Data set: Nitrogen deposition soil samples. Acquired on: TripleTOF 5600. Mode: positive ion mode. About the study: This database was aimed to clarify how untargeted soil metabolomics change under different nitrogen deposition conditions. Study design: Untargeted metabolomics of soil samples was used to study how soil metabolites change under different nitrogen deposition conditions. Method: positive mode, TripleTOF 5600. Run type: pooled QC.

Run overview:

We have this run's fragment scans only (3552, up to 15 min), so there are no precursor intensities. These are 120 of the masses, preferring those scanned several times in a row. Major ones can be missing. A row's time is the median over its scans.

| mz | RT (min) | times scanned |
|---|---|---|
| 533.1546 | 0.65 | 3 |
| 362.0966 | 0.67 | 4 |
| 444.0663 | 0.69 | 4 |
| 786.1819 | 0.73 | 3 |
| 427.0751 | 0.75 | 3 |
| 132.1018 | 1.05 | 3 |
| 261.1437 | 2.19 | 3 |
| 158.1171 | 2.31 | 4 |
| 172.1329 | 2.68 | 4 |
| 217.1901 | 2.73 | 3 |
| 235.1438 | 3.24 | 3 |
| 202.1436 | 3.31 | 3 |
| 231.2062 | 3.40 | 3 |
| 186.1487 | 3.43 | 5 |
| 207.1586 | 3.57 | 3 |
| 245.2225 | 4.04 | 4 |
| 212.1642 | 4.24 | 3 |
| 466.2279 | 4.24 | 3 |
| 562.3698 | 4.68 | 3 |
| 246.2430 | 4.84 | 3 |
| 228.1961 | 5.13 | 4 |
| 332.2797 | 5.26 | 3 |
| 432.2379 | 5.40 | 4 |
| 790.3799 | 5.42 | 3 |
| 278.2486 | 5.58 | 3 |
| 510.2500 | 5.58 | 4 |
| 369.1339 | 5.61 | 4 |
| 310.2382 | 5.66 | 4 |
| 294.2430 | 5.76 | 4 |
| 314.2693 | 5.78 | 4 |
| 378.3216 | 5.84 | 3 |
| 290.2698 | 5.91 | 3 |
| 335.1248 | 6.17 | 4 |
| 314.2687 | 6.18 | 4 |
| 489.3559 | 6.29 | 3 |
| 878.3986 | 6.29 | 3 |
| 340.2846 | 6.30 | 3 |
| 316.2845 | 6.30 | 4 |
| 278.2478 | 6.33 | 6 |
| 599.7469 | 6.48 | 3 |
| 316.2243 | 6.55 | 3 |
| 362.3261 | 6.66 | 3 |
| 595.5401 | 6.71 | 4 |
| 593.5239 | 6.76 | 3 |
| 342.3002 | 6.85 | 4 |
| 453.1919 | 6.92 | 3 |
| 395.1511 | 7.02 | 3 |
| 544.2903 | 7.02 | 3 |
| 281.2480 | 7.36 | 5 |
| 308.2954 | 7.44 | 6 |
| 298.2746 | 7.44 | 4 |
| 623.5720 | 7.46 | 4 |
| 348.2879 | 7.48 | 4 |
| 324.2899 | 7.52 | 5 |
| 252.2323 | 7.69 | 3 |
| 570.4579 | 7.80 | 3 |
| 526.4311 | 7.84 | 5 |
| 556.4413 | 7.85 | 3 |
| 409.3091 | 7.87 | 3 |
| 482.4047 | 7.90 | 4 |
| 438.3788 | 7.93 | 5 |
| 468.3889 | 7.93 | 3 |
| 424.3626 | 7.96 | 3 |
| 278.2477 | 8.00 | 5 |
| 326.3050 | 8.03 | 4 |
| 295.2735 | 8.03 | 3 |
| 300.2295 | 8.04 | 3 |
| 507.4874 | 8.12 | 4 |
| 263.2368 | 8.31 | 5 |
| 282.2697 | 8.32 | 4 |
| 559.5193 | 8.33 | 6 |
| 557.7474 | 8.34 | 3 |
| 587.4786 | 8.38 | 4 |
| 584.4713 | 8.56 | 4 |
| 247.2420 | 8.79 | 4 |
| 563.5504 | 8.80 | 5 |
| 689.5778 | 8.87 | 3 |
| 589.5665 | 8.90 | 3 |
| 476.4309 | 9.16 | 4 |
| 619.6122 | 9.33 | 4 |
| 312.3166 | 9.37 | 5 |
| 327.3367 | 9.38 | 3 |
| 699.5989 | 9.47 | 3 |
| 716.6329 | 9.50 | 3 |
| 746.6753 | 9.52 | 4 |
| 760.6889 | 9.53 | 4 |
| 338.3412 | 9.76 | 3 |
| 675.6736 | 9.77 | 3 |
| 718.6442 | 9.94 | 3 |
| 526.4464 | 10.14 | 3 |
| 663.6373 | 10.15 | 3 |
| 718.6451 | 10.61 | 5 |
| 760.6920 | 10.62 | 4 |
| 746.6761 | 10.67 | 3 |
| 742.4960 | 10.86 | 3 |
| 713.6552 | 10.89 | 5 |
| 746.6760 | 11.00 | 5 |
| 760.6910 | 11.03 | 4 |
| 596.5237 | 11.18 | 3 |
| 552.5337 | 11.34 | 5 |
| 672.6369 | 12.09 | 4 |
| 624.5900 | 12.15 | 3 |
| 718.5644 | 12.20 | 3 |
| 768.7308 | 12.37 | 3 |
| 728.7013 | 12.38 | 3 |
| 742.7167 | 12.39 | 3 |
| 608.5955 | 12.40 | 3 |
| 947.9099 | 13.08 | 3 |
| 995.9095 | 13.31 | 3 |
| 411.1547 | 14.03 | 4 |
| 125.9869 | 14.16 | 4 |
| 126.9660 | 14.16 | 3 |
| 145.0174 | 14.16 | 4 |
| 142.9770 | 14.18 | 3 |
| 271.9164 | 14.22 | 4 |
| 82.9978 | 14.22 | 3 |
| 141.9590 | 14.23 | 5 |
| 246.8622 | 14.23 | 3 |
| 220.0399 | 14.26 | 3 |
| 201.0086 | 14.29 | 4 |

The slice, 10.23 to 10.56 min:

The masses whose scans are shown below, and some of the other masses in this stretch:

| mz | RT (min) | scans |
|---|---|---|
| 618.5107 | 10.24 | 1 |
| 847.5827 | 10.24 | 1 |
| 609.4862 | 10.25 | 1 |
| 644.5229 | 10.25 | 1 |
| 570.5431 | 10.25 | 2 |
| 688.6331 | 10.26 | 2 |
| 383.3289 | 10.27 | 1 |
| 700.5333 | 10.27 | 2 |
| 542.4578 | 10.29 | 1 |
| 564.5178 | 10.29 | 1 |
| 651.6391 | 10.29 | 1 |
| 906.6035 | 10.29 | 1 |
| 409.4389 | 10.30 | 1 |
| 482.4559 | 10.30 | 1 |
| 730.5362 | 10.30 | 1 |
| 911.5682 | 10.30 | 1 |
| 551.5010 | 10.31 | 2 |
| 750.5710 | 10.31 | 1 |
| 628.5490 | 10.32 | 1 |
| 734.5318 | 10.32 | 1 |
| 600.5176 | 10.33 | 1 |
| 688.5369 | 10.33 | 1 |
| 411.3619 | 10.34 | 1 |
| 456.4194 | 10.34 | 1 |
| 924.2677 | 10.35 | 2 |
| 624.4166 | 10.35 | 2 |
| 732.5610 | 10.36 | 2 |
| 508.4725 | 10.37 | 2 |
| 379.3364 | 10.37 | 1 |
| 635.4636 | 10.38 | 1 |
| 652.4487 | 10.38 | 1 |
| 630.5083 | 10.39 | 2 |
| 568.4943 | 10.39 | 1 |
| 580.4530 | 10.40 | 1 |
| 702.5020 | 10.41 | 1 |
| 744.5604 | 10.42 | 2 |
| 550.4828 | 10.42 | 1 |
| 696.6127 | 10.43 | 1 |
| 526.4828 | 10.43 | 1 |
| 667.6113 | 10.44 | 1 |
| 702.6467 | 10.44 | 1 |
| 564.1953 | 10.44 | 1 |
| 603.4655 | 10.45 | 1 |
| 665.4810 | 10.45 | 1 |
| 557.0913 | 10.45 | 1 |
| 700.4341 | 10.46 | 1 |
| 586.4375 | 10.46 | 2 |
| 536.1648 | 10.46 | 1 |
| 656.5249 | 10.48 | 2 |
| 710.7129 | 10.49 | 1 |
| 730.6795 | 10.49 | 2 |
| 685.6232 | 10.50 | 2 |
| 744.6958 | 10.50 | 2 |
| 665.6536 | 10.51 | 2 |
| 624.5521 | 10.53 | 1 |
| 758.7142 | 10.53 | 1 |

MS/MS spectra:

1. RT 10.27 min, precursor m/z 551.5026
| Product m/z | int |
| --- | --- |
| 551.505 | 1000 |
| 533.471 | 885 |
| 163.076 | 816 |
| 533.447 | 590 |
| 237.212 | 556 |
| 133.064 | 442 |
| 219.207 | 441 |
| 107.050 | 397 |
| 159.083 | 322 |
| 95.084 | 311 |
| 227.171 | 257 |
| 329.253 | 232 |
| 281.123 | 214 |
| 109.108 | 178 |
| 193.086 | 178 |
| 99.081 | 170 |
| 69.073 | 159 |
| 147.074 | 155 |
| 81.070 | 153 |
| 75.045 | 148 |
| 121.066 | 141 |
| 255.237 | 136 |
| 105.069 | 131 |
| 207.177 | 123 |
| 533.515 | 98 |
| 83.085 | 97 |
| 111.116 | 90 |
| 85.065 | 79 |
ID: Tentative composition C35H67O4+. This scan alone may not settle the call.

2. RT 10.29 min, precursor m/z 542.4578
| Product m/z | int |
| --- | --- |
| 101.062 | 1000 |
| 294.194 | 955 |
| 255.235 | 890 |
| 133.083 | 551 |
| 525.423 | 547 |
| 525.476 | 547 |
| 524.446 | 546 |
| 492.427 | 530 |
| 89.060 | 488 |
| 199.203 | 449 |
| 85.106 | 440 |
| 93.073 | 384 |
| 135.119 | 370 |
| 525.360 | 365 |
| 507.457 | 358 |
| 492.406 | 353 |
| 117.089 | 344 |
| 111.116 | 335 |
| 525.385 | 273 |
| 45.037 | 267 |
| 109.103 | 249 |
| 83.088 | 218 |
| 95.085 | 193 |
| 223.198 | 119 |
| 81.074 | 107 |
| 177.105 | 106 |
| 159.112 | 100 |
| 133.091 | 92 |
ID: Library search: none. Formula: undetermined. Precursor loses H2O to 524.446. Small ions: 111.116 C8H15+, 109.103 C8H13+, 89.060 C4H9O2+. Commonly read as 89.060 (polyethylene glycol unit), though other structures fit.

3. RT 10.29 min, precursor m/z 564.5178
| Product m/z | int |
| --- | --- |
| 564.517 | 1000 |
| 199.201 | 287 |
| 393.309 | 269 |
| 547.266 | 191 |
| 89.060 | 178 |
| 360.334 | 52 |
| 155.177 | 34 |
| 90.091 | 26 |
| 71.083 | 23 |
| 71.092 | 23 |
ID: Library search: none. Formula: undetermined. Small ions: 90.091 C4H12NO+, 89.060 C4H9O2+. Commonly read as 89.060 (polyethylene glycol unit), though other structures fit.

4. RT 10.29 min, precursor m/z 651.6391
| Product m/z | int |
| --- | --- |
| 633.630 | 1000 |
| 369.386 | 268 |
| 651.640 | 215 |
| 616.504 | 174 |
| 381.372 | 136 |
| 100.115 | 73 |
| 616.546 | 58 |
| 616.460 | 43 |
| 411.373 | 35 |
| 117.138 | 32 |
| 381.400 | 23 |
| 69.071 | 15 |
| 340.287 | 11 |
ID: Likely formula C41H82N2O3 ([M+H]+, ion C41H83N2O3+). Class: Fatty Acyls.
Assigned peaks:
m/z 369.386 C23H49N2O+
m/z 381.372 C25H49O2+
m/z 633.630 C41H81N2O2+ (H2O lost)
m/z 651.640 C41H83N2O3+ (precursor)

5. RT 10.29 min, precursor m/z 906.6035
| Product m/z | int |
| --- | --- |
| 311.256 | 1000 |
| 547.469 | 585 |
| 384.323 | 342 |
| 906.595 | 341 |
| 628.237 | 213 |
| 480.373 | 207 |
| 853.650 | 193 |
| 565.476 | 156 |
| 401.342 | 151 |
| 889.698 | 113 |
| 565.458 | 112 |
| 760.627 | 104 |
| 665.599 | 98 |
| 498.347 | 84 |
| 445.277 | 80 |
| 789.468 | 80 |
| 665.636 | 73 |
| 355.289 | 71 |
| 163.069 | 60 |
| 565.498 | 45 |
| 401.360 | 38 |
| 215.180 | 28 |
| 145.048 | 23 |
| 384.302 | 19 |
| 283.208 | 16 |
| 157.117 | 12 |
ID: Likely the lipid PI 38:3 (C47H85O13P, [M+NH4]+).
Assigned peaks:
m/z 311.256 C19H35O3+
m/z 401.342 C27H45O2+
m/z 565.458 C31H66O6P+
m/z 565.476 C35H66O3P+
m/z 565.498 C32H70O5P+
m/z 665.599 C42H82O3P+

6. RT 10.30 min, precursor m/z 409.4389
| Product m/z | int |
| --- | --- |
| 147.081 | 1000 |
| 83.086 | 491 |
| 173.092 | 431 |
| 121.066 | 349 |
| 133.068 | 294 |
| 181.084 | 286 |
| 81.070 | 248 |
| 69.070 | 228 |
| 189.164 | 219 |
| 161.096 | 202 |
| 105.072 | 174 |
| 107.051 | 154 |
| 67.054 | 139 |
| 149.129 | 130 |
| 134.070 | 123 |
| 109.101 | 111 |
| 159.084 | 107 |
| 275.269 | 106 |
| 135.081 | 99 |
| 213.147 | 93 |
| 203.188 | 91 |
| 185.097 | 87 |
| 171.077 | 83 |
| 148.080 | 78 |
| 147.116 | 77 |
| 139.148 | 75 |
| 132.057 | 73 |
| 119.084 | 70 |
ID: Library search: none. Formula: undetermined. Small ions: 139.148 C10H19+, 83.086 C6H11+, 81.070 C6H9+, 69.070 C5H9+, 67.054 C5H7+.

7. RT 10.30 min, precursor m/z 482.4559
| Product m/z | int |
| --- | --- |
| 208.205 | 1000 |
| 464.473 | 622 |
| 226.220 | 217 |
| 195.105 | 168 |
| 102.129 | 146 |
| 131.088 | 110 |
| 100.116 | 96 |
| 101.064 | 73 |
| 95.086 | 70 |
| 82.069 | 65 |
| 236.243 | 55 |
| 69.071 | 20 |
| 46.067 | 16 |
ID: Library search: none. Formula: undetermined. Small ions: 102.129 C6H16N+, 95.086 C7H11+.

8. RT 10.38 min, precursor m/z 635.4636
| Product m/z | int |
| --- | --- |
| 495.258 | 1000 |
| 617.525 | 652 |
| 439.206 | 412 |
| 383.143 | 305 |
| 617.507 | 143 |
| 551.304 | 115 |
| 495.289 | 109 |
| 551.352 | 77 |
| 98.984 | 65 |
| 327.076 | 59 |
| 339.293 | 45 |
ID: Composition C39H64NaO5+; not identified further. This ion alone may not settle the call.

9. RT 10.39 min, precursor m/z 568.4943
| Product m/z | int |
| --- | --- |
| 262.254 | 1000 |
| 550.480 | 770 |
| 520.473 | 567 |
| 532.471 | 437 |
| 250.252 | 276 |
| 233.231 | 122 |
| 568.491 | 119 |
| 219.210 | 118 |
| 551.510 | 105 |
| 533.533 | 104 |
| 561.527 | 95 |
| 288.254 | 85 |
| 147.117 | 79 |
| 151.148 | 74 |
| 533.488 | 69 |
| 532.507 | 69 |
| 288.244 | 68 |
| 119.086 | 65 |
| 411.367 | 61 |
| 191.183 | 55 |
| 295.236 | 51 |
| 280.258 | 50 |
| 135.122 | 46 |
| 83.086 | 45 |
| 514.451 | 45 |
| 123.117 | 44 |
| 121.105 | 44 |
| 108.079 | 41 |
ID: A weak lead: Cer 34:2;O4, C34H65NO5, [M+H]+.
Assigned peaks:
m/z 83.086 C6H11+
m/z 119.086 C9H11+
m/z 123.117 C9H15+
m/z 147.117 C11H15+
m/z 151.148 C11H19+
m/z 219.210 C16H27+
m/z 250.252 C17H32N+
m/z 262.254 C18H32N+
m/z 288.254 C16H34NO3+
m/z 514.451 C30H60NO5+ (C4H6 lost)
m/z 520.473 C33H62NO3+ (CH4O2 lost)
m/z 532.471 C34H62NO3+ (2 H2O lost)
m/z 550.480 C34H64NO4+ (H2O lost)
m/z 568.491 C34H66NO5+ (precursor)

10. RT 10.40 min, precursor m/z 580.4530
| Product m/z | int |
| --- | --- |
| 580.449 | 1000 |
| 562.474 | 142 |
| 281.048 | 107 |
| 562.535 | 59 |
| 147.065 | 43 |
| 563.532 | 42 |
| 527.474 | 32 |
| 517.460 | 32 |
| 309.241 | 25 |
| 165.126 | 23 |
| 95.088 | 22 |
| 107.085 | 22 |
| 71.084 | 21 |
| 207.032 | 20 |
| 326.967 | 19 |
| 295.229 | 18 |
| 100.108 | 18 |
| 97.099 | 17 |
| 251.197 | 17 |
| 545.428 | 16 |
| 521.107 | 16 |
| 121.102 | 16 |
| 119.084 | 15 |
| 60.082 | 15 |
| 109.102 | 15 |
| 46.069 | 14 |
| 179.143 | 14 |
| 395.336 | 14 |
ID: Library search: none. Formula: undetermined. Small ions: 121.102 C9H13+, 109.102 C8H13+, 60.082 C3H10N+.

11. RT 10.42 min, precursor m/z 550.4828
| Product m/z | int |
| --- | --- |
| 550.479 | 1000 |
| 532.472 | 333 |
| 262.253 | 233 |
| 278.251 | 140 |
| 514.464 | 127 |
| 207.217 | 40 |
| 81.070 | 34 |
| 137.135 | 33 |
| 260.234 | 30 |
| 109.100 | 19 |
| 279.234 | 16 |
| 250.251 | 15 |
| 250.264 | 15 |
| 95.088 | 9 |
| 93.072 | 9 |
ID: Appears at about the same time as scan 9, and together they fit one molecule, C34H65NO5, as [M+H]+ there and [M+H-H2O]+ here. That would make the ion C34H64NO4+.
Assigned peaks:
m/z 81.070 C6H9+
m/z 109.100 C8H13+
m/z 250.251 C17H32N+
m/z 262.253 C18H32N+
m/z 279.234 C18H31O2+
m/z 514.464 C34H60NO2+ (2 H2O lost)
m/z 532.472 C34H62NO3+ (H2O lost)
m/z 550.479 C34H64NO4+ (precursor)

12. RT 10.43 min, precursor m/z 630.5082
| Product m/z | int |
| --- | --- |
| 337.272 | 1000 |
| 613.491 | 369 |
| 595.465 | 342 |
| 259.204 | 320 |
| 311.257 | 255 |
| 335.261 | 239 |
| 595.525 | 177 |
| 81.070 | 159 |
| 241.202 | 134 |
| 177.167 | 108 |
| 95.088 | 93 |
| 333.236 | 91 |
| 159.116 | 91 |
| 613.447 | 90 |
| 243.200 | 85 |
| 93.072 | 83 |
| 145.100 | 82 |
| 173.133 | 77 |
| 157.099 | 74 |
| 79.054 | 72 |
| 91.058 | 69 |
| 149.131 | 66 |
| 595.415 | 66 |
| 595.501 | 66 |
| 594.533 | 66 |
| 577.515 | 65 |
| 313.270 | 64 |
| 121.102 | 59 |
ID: Composition C39H68NO5+; not identified further. Class: Glycerolipids.
Assigned peaks:
m/z 79.054 C6H7+
m/z 81.070 C6H9+
m/z 121.102 C9H13+
m/z 145.100 C11H13+
m/z 149.131 C11H17+
m/z 159.116 C12H15+
m/z 173.133 C13H17+
m/z 259.204 C18H27O+
m/z 311.257 C19H35O3+
m/z 337.272 C21H37O3+

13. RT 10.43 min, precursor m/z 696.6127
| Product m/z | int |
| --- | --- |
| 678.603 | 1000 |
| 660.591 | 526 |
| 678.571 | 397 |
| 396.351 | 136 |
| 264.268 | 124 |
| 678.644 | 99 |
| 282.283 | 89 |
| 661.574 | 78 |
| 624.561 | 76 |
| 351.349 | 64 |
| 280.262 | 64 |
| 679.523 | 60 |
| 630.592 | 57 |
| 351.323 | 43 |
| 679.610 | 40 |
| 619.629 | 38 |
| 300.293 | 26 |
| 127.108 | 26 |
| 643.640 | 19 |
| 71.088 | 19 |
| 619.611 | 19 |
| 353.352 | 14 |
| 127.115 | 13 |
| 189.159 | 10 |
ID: Tentative composition C42H82NO6+.
Assigned peaks:
m/z 264.268 C18H34N+
m/z 280.262 C18H34NO+
m/z 351.323 C23H43O2+
m/z 396.351 C24H46NO3+
m/z 624.561 C38H74NO5+ (C4H8O lost)
m/z 660.591 C42H78NO4+ (2 H2O lost)
m/z 661.574 C42H77O5+ (H2O + NH3 lost)
m/z 678.603 C42H80NO5+ (H2O lost)

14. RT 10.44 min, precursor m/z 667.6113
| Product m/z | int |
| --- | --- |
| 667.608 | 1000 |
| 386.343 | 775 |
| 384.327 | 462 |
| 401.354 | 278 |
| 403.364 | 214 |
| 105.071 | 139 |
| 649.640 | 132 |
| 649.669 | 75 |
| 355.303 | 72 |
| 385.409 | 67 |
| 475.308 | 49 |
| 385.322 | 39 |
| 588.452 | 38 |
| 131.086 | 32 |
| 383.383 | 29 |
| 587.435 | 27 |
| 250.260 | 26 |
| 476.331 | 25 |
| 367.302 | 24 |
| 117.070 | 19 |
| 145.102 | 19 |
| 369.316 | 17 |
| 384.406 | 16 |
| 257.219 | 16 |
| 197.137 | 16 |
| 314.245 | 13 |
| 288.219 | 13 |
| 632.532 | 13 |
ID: Likely formula C44H78N2O2 ([M+H]+, ion C44H79N2O2+).
Possible structures for C44H78N2O2 [M+H]+ (probability):
CCCCCCCCC=CCCCCCCCC(=O)NCc1cccc(CNC(=O)CCCCCCCCCCCCCCCCC)c1 (in silico) (11%)
CCCCCCCCC=CCCCCCCCC(=O)NCc1ccc(CNC(=O)CCCCCCCCCCCCCCCCC)cc1 (in silico) (6%)
not listed (83%)
Assigned peaks:
m/z 105.071 C8H9+
m/z 131.086 C10H11+
m/z 384.327 C26H42NO+
m/z 385.322 C25H41N2O+
m/z 386.343 C26H44NO+
m/z 401.354 C26H45N2O+
m/z 667.608 C44H79N2O2+ (precursor)

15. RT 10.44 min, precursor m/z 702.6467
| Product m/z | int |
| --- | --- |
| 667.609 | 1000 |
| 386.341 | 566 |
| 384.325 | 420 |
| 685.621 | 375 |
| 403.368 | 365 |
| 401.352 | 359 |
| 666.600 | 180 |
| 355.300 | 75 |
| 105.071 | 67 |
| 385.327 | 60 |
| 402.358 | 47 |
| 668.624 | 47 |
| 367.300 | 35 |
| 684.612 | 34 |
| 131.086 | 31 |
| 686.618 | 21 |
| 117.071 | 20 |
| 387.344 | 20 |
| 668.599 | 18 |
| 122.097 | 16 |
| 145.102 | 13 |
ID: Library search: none. Formula candidates: C44H84N3O3+, score 0.13. Precursor loses NH3 to 685.621, H2O + NH3 to 667.609. Small ions: 105.071 C8H9+.

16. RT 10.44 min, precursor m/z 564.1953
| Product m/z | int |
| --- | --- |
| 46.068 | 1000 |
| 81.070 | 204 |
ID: Reads as siloxane background ion. This scan alone may not settle the call.

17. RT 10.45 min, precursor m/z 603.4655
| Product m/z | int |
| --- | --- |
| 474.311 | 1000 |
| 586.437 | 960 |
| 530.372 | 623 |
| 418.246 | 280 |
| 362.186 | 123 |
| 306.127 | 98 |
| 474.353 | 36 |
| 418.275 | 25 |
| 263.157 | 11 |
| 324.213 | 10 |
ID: Tentative composition C36H64N2O3P+. This ion alone may not settle the call.
Assigned peaks:
m/z 362.186 C20H29NO3P+
m/z 474.311 C28H45NO3P+
m/z 530.372 C32H53NO3P+ (C4H11N lost)
m/z 586.437 C36H61NO3P+ (NH3 lost)

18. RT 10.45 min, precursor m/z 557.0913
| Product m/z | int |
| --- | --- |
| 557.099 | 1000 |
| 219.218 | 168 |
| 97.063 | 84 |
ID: Reads as siloxane background ion. This scan alone may not settle the call.

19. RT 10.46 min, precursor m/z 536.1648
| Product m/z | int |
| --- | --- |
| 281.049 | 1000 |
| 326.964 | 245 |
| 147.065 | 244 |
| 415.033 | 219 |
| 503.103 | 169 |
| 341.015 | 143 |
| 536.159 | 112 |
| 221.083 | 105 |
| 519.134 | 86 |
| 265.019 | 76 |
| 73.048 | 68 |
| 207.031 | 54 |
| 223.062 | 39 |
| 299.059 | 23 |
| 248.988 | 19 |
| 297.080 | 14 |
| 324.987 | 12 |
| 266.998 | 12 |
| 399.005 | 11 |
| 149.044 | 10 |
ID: Reads as siloxane background ion.

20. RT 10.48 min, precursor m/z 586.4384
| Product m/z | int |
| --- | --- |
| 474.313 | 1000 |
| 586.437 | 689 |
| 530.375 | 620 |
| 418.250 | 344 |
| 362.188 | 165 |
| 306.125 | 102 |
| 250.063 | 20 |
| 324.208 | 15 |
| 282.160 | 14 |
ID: Likely formula C36H60NO3P ([M+H]+, ion C36H61NO3P+).
Possible structures for C36H60NO3P [M+H]+ (probability):
CCCCN(CCCC)P(=O)(Oc1ccc(C(C)(C)C)cc1C(C)(C)C)Oc1ccc(C(C)(C)C)cc1C(C)(C)C (in silico) (11%)
CC(C)(C)c1cc(C(C)(C)C)c(OP(N)(=O)Oc2c(C(C)(C)C)cc(C(C)(C)C)cc2C(C)(C)C)c(C(C)(C)C)c1 (in silico) (3%)
not listed (86%)
Assigned peaks:
m/z 306.125 C16H21NO3P+
m/z 362.188 C20H29NO3P+
m/z 418.250 C24H37NO3P+
m/z 474.313 C28H45NO3P+
m/z 530.375 C32H53NO3P+ (C4H8 lost)
m/z 586.437 C36H61NO3P+ (precursor)

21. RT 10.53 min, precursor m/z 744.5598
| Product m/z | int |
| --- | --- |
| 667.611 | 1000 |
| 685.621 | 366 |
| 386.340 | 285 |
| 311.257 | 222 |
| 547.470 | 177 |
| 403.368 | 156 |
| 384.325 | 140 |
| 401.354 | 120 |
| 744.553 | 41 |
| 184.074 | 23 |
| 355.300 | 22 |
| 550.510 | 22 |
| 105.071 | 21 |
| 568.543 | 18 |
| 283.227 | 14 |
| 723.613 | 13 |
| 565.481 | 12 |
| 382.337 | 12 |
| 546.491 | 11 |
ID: Tentative composition C41H78NO10+. This ion alone may not settle the call. Much of the strong signal is not assigned to this ion.

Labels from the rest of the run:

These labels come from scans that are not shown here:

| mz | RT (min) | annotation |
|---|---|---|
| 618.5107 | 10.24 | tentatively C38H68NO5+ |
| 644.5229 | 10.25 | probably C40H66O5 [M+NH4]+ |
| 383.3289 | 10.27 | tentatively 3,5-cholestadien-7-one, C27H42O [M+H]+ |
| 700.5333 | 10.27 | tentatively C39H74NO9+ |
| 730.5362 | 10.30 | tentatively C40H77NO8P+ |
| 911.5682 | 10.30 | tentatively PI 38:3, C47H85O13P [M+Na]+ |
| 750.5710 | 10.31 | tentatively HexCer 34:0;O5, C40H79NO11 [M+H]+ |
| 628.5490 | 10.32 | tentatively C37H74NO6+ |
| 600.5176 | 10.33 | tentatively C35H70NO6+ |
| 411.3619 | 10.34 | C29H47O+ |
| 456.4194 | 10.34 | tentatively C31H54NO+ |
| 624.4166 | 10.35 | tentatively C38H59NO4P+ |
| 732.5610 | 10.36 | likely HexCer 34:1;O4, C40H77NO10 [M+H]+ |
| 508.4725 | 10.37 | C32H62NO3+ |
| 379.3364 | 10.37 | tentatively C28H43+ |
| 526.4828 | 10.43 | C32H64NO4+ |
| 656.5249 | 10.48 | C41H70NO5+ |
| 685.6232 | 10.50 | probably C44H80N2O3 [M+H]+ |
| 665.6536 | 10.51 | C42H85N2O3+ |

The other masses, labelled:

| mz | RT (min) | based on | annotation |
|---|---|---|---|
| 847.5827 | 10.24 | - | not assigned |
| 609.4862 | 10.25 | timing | probably [M+H-H2O]+ of the molecule that gives 644.5229 (C40H66O5) |
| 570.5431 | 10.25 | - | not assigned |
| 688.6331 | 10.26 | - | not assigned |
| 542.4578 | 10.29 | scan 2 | not assigned |
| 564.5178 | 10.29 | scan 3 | not assigned |
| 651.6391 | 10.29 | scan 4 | probably C41H82N2O3 [M+H]+ |
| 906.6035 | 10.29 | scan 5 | likely PI 38:3, C47H85O13P [M+NH4]+ |
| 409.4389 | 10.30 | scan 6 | not assigned |
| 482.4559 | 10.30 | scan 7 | not assigned |
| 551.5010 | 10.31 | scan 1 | tentatively C35H67O4+ |
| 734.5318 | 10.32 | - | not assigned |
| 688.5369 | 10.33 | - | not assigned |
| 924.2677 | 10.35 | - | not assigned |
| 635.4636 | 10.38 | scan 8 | probably C39H64NaO5+ |
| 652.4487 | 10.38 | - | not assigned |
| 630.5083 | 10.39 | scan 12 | C39H68NO5+ |
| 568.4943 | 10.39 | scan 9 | tentatively Cer 34:2;O4, C34H65NO5 [M+H]+ |
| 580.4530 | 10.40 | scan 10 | not assigned |
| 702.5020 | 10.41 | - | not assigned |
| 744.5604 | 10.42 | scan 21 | tentatively C41H78NO10+ (the spectrum may be mixed) |
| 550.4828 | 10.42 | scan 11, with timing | probably [M+H-H2O]+ of the molecule that gives 568.4943 (tentatively Cer 34:2;O4) |
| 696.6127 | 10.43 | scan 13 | tentatively C42H82NO6+ |
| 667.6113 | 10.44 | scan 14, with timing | probably [M+H-H2O]+ of the molecule that gives 685.6232 (C44H80N2O3) |
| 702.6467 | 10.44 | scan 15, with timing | probably [M+NH4]+ of the molecule that gives 685.6232 (C44H80N2O3) |
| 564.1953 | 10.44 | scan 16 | probably a siloxane background ion |
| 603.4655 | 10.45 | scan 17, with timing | probably [M+NH4]+ of the molecule that gives 586.4375 (C36H60NO3P) |
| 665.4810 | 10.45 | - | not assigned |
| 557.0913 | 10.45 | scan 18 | probably a siloxane background ion |
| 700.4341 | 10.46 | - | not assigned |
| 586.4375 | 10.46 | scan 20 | probably C36H60NO3P [M+H]+ |
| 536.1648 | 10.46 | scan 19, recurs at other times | probably a siloxane background ion (perhaps background, or a peak's tail) |
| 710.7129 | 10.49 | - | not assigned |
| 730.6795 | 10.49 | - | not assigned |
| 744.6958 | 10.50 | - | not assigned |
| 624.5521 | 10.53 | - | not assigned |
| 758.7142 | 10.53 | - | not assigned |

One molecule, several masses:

- At 10.25 min, 2 masses probably come from one molecule, C40H66O5: 644.5229 [M+NH4]+ and 609.4862 [M+H-H2O]+.
- At 10.39 min, 2 masses probably come from one molecule, tentatively Cer 34:2;O4 (C34H65NO5): 568.4943 [M+H]+ and 550.4828 [M+H-H2O]+.
- At 10.46 min, 2 masses probably come from one molecule, C36H60NO3P: 586.4375 [M+H]+ and 603.4655 [M+NH4]+.
- At 10.50 min, 3 masses probably come from one molecule, C44H80N2O3: 685.6232 [M+H]+, 702.6467 [M+NH4]+ and 667.6113 [M+H-H2O]+.